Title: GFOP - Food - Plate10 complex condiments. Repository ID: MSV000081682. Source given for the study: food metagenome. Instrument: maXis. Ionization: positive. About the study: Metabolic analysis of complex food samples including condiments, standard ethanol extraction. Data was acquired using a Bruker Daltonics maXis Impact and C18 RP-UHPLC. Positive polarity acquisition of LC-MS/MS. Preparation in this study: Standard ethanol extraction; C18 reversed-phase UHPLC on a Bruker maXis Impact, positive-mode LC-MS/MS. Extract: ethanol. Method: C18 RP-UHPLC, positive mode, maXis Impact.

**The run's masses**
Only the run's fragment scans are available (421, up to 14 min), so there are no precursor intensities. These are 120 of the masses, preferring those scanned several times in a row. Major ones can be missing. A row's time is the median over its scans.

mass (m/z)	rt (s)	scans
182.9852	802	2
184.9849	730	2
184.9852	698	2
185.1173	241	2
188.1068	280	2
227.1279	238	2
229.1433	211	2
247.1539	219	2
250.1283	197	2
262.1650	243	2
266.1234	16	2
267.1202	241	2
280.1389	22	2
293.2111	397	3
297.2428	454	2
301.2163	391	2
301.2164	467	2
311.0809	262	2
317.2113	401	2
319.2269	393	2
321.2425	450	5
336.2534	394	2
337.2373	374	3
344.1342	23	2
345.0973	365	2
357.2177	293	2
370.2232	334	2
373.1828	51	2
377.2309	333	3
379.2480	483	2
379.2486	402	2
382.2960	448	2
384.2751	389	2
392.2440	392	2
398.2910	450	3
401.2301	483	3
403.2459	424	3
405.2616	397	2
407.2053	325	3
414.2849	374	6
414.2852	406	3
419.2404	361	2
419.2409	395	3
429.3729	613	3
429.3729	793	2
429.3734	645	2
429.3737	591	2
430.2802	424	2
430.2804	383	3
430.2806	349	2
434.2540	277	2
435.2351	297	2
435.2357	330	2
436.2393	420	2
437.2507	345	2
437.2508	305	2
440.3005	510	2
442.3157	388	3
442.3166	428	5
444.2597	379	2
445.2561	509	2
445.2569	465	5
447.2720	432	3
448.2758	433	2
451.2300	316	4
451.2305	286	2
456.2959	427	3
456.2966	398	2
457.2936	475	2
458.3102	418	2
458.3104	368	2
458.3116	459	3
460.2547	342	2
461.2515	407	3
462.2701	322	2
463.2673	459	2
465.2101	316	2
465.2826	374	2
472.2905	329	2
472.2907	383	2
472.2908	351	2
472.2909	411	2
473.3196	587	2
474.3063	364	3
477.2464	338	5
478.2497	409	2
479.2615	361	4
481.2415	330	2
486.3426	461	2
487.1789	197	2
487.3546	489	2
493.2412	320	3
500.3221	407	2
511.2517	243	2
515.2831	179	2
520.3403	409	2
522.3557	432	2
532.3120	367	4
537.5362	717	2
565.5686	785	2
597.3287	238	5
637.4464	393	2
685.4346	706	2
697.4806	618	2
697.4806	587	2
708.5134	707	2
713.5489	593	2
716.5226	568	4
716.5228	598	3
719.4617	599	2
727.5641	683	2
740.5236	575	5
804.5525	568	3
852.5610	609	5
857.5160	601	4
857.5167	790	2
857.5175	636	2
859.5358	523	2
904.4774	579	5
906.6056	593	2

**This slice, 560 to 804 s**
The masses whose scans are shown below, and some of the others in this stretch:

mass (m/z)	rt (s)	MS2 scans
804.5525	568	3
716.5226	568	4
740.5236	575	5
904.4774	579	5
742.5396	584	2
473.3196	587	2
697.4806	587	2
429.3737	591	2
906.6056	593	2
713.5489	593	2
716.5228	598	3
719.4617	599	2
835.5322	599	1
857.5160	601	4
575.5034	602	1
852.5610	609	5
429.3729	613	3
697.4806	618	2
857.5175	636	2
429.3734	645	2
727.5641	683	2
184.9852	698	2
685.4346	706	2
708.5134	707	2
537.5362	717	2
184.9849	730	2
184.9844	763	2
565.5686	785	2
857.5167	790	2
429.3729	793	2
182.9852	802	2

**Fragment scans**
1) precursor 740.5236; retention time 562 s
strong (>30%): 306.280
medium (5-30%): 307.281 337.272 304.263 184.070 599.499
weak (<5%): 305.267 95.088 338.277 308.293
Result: Composition C41H75NO8P+; not identified further. Confidence 0.98.
Assigned peaks: 337.272 C21H37O3+; 306.280 C20H36NO+; 304.263 C20H34NO+

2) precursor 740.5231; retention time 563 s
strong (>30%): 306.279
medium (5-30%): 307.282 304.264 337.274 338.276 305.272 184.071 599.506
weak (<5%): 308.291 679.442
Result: Composition C41H75NO8P+; not identified further. Confidence 0.98. Class: Glycerophospholipids.
Assigned peaks: 599.506 C39H67O4+; 337.274 C21H37O3+; 306.279 C20H36NO+; 304.264 C20H34NO+

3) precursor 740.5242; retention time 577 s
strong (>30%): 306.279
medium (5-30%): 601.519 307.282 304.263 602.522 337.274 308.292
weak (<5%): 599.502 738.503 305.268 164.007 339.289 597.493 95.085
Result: Likely LNAPE 18:2/N-18:2, CCCCCC=CCC=CCCCCCCCC(=O)NCCOP(=O)(O)OCC(O)COC(=O)CCCCCCCC=CCC=CCCCCC or a close isomer (C41H74NO8P, [M+H]+). Confidence 0.76. Class: Glycerophospholipids.
Assigned peaks: 601.519 C39H69O4+; 337.274 C21H37O3+; 306.279 C20H36NO+; 304.263 C20H34NO+

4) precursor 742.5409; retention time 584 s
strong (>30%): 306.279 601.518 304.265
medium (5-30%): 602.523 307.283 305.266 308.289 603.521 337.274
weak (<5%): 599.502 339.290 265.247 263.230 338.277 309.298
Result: PE 36:3, C41H76NO8P, [M+H]+; phosphatidylethanolamine by its class-specific fragments.
Assigned peaks: 601.518 C39H69O4+; 599.502 C39H67O4+; 337.274 C21H37O3+; 306.279 C20H36NO+; 304.265 C20H34NO+

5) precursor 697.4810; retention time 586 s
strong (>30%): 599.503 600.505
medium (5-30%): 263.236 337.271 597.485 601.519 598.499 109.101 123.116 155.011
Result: Likely formula C39H69O8P ([M+H]+, ion C39H70O8P+). Confidence 0.96. Class: Glycerophospholipids.
Assigned peaks: 601.519 C39H69O4+ (loss of HO4P); 599.503 C39H67O4+ (loss of H3PO4); 597.485 C39H65O4+; 263.236 C18H31O+; 155.011 C3H8O5P+; 109.101 C8H13+

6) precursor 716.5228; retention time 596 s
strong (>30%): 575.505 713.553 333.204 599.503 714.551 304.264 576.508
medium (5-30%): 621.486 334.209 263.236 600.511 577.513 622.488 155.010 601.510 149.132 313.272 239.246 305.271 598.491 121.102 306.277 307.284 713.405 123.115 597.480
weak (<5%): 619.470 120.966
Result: phosphatidylethanolamine; PE 34:2; C39H74NO8P; [M+H]+.
Assigned peaks: 621.486 C34H70O7P+ (loss of C5H5NO); 619.470 C34H68O7P+ (loss of C5H7NO); 600.511 C35H71NO4P+; 575.505 C37H67O4+; 333.204 C20H29O4+; 313.272 C19H37O3+; 304.264 C20H34NO+; 263.236 C18H31O+; 155.010 C3H8O5P+; 149.132 C11H17+

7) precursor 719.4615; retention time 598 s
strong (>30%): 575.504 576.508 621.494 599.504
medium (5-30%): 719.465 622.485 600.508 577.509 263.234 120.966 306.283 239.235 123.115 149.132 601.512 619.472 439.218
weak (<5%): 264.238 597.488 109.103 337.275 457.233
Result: Ion formula probably C39H69NaO8P+. Confidence 0.64.
Assigned peaks: 719.465 C39H69NaO8P+ precursor; 599.504 C37H68NaO4+; 597.488 C37H66NaO4+; 337.275 C21H37O3+; 263.234 C16H32NaO+; 239.235 C16H31O+; 149.132 C11H17+

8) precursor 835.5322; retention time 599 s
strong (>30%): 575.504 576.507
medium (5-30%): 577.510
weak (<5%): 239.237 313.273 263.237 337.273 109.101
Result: Likely formula C43H79O13P ([M+H]+, ion C43H80O13P+). Confidence 0.94. Class: Glycerophospholipids.
Assigned peaks: 575.504 C37H67O4+; 239.237 C16H31O+

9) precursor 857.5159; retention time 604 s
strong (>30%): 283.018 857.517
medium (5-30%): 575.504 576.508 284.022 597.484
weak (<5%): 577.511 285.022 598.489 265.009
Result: Elutes with scan 8, and the two masses fit one molecule, C43H79O13P, as [M+H]+ there and [M+Na]+ here. That would make the ion C43H79NaO13P+.
Assigned peaks: 857.517 C43H79NaO13P+ precursor; 575.504 C37H67O4+; 283.018 C6H13NaO9P+

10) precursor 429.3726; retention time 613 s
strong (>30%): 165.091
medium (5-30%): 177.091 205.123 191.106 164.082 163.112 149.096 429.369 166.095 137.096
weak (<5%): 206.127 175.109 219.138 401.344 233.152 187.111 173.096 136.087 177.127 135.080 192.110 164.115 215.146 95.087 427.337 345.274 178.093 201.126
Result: Likely formula C29H48O2 ([M+H]+, ion C29H49O2+). Confidence 0.74. Class: Prenol lipids.
Assigned peaks: 429.369 C29H49O2+ precursor; 219.138 C14H19O2+; 205.123 C13H17O2+; 191.106 C12H15O2+; 177.091 C11H13O2+; 165.091 C10H13O2+; 164.082 C10H12O2+•; 163.112 C11H15O+; 149.096 C10H13O+; 137.096 C9H13O+

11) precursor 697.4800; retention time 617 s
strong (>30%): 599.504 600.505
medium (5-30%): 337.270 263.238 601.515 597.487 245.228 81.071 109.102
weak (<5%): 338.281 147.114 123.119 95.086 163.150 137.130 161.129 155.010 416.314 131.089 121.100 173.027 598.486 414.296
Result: Likely formula C39H69O8P ([M+H]+, ion C39H70O8P+). Confidence 0.97. Class: Glycerophospholipids.
Assigned peaks: 601.515 C39H69O4+ (loss of HO4P); 599.504 C39H67O4+ (loss of H3PO4); 597.487 C39H65O4+; 263.238 C18H31O+; 95.086 C7H11+; 81.071 C6H9+

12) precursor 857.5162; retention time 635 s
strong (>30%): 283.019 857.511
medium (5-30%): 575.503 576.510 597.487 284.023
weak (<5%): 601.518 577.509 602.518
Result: Likely formula C43H79O13P ([M+Na]+, ion C43H79NaO13P+). Confidence 0.99.
Assigned peaks: 857.511 C43H79NaO13P+ precursor; 283.019 C6H13NaO9P+

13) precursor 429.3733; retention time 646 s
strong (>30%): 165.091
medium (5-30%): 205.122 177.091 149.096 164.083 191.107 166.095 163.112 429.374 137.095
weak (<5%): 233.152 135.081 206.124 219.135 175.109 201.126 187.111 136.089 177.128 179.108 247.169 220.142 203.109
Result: Composition C29H49O2+; not identified further. Confidence 0.99. Class: Prenol lipids.
Assigned peaks: 429.374 C29H49O2+ precursor; 205.122 C13H17O2+; 191.107 C12H15O2+; 177.091 C11H13O2+; 165.091 C10H13O2+; 164.083 C10H12O2+•; 163.112 C11H15O+; 149.096 C10H13O+; 137.095 C9H13O+; 135.081 C9H11O+
Possible structures (probability): Cc1c(C)c2c(c(C)c1O)C=CC(C)(CCCC(C)CCCC(C)CCCC(C)C)O2 as [M+H]+ 12%; Tocopherylquinone, CC1=C(C)C(=O)C(CCC(C)(O)CCCC(C)CCCC(C)CCCC(C)C)=C(C)C1=O as [M+H-H2O]+ 9%; Cc1c(C)c2c(c(C)c1O)CCC(C)(CCCC(C)CCCC(C)CCCC(C)(C)O)O2 as [M+H-H2O]+ 4%; 13-hydroxy-alpha-tocopherol, Cc1c(C)c2c(c(C)c1O)CCC(C)(CCCC(C)CCCC(C)CCCC(C)CO)O2 as [M+H-H2O]+ 3%; none of these 72%

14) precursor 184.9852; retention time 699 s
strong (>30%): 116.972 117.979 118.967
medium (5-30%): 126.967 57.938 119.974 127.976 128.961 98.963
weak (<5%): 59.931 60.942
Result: Likely inorganic or metal-containing ion. Confidence 0.80.

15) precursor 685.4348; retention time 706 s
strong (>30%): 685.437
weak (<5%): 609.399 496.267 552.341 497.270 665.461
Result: Ion formula probably C42H63NaO4P+. This ion alone may not settle the call.

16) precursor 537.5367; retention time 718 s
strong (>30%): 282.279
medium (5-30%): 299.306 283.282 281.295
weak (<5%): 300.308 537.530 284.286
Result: Tentatively N-[2-(hexadecanoylamino)ethyl]hexadecanamide, CCCCCCCCCCCCCCCC(=O)NCCNC(=O)CCCCCCCCCCCCCCC or a related isomer (C34H68N2O2, [M+H]+). Confidence 0.68. Class: Fatty Acyls.
Assigned peaks: 537.530 C34H69N2O2+ precursor; 299.306 C18H39N2O+; 282.279 C18H36NO+; 281.295 C18H37N2+

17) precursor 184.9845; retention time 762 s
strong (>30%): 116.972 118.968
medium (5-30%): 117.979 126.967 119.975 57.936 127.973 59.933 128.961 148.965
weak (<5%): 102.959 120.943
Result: Likely inorganic or metal-containing ion. Confidence 0.80.

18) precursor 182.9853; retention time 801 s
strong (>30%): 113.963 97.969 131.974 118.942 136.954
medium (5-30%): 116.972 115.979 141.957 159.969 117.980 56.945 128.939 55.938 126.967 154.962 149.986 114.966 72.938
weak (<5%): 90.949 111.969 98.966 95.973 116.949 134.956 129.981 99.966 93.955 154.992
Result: Likely inorganic or metal-containing ion. Confidence 0.80.

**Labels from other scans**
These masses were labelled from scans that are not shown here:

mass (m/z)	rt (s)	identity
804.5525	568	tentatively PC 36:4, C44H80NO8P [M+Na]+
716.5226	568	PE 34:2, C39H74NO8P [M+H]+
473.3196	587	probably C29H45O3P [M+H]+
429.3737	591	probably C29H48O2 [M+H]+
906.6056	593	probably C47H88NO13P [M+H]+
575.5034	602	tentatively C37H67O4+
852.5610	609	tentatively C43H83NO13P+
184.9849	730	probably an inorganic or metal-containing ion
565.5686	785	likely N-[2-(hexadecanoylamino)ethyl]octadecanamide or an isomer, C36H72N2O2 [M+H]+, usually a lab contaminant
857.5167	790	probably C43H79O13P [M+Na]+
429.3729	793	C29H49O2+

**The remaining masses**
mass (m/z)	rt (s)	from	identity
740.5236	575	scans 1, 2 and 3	likely LNAPE 18:2/N-18:2 or an isomer, C41H74NO8P [M+H]+
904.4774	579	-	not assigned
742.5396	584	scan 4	PE 36:3, C41H76NO8P [M+H]+
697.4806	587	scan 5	probably C39H69O8P [M+H]+
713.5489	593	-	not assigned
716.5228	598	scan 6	PE 34:2, C39H74NO8P [M+H]+
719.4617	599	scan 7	tentatively C39H69NaO8P+
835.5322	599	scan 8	probably C43H79O13P [M+H]+
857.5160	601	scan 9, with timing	probably [M+Na]+ of the molecule that gives 835.5322 (C43H79O13P)
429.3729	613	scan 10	probably C29H48O2 [M+H]+
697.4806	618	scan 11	probably C39H69O8P [M+H]+
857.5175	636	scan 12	probably C43H79O13P [M+Na]+
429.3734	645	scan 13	C29H49O2+
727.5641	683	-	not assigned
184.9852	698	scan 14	probably an inorganic or metal-containing ion
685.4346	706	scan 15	tentatively C42H63NaO4P+
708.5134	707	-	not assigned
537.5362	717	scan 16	tentatively N-[2-(hexadecanoylamino)ethyl]hexadecanamide or an isomer, C34H68N2O2 [M+H]+, usually a lab contaminant
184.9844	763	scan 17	probably an inorganic or metal-containing ion
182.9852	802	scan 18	probably an inorganic or metal-containing ion

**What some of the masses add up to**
- At 599 s, 2 masses probably come from one molecule, C43H79O13P: 835.5322 [M+H]+ and 857.5160 [M+Na]+.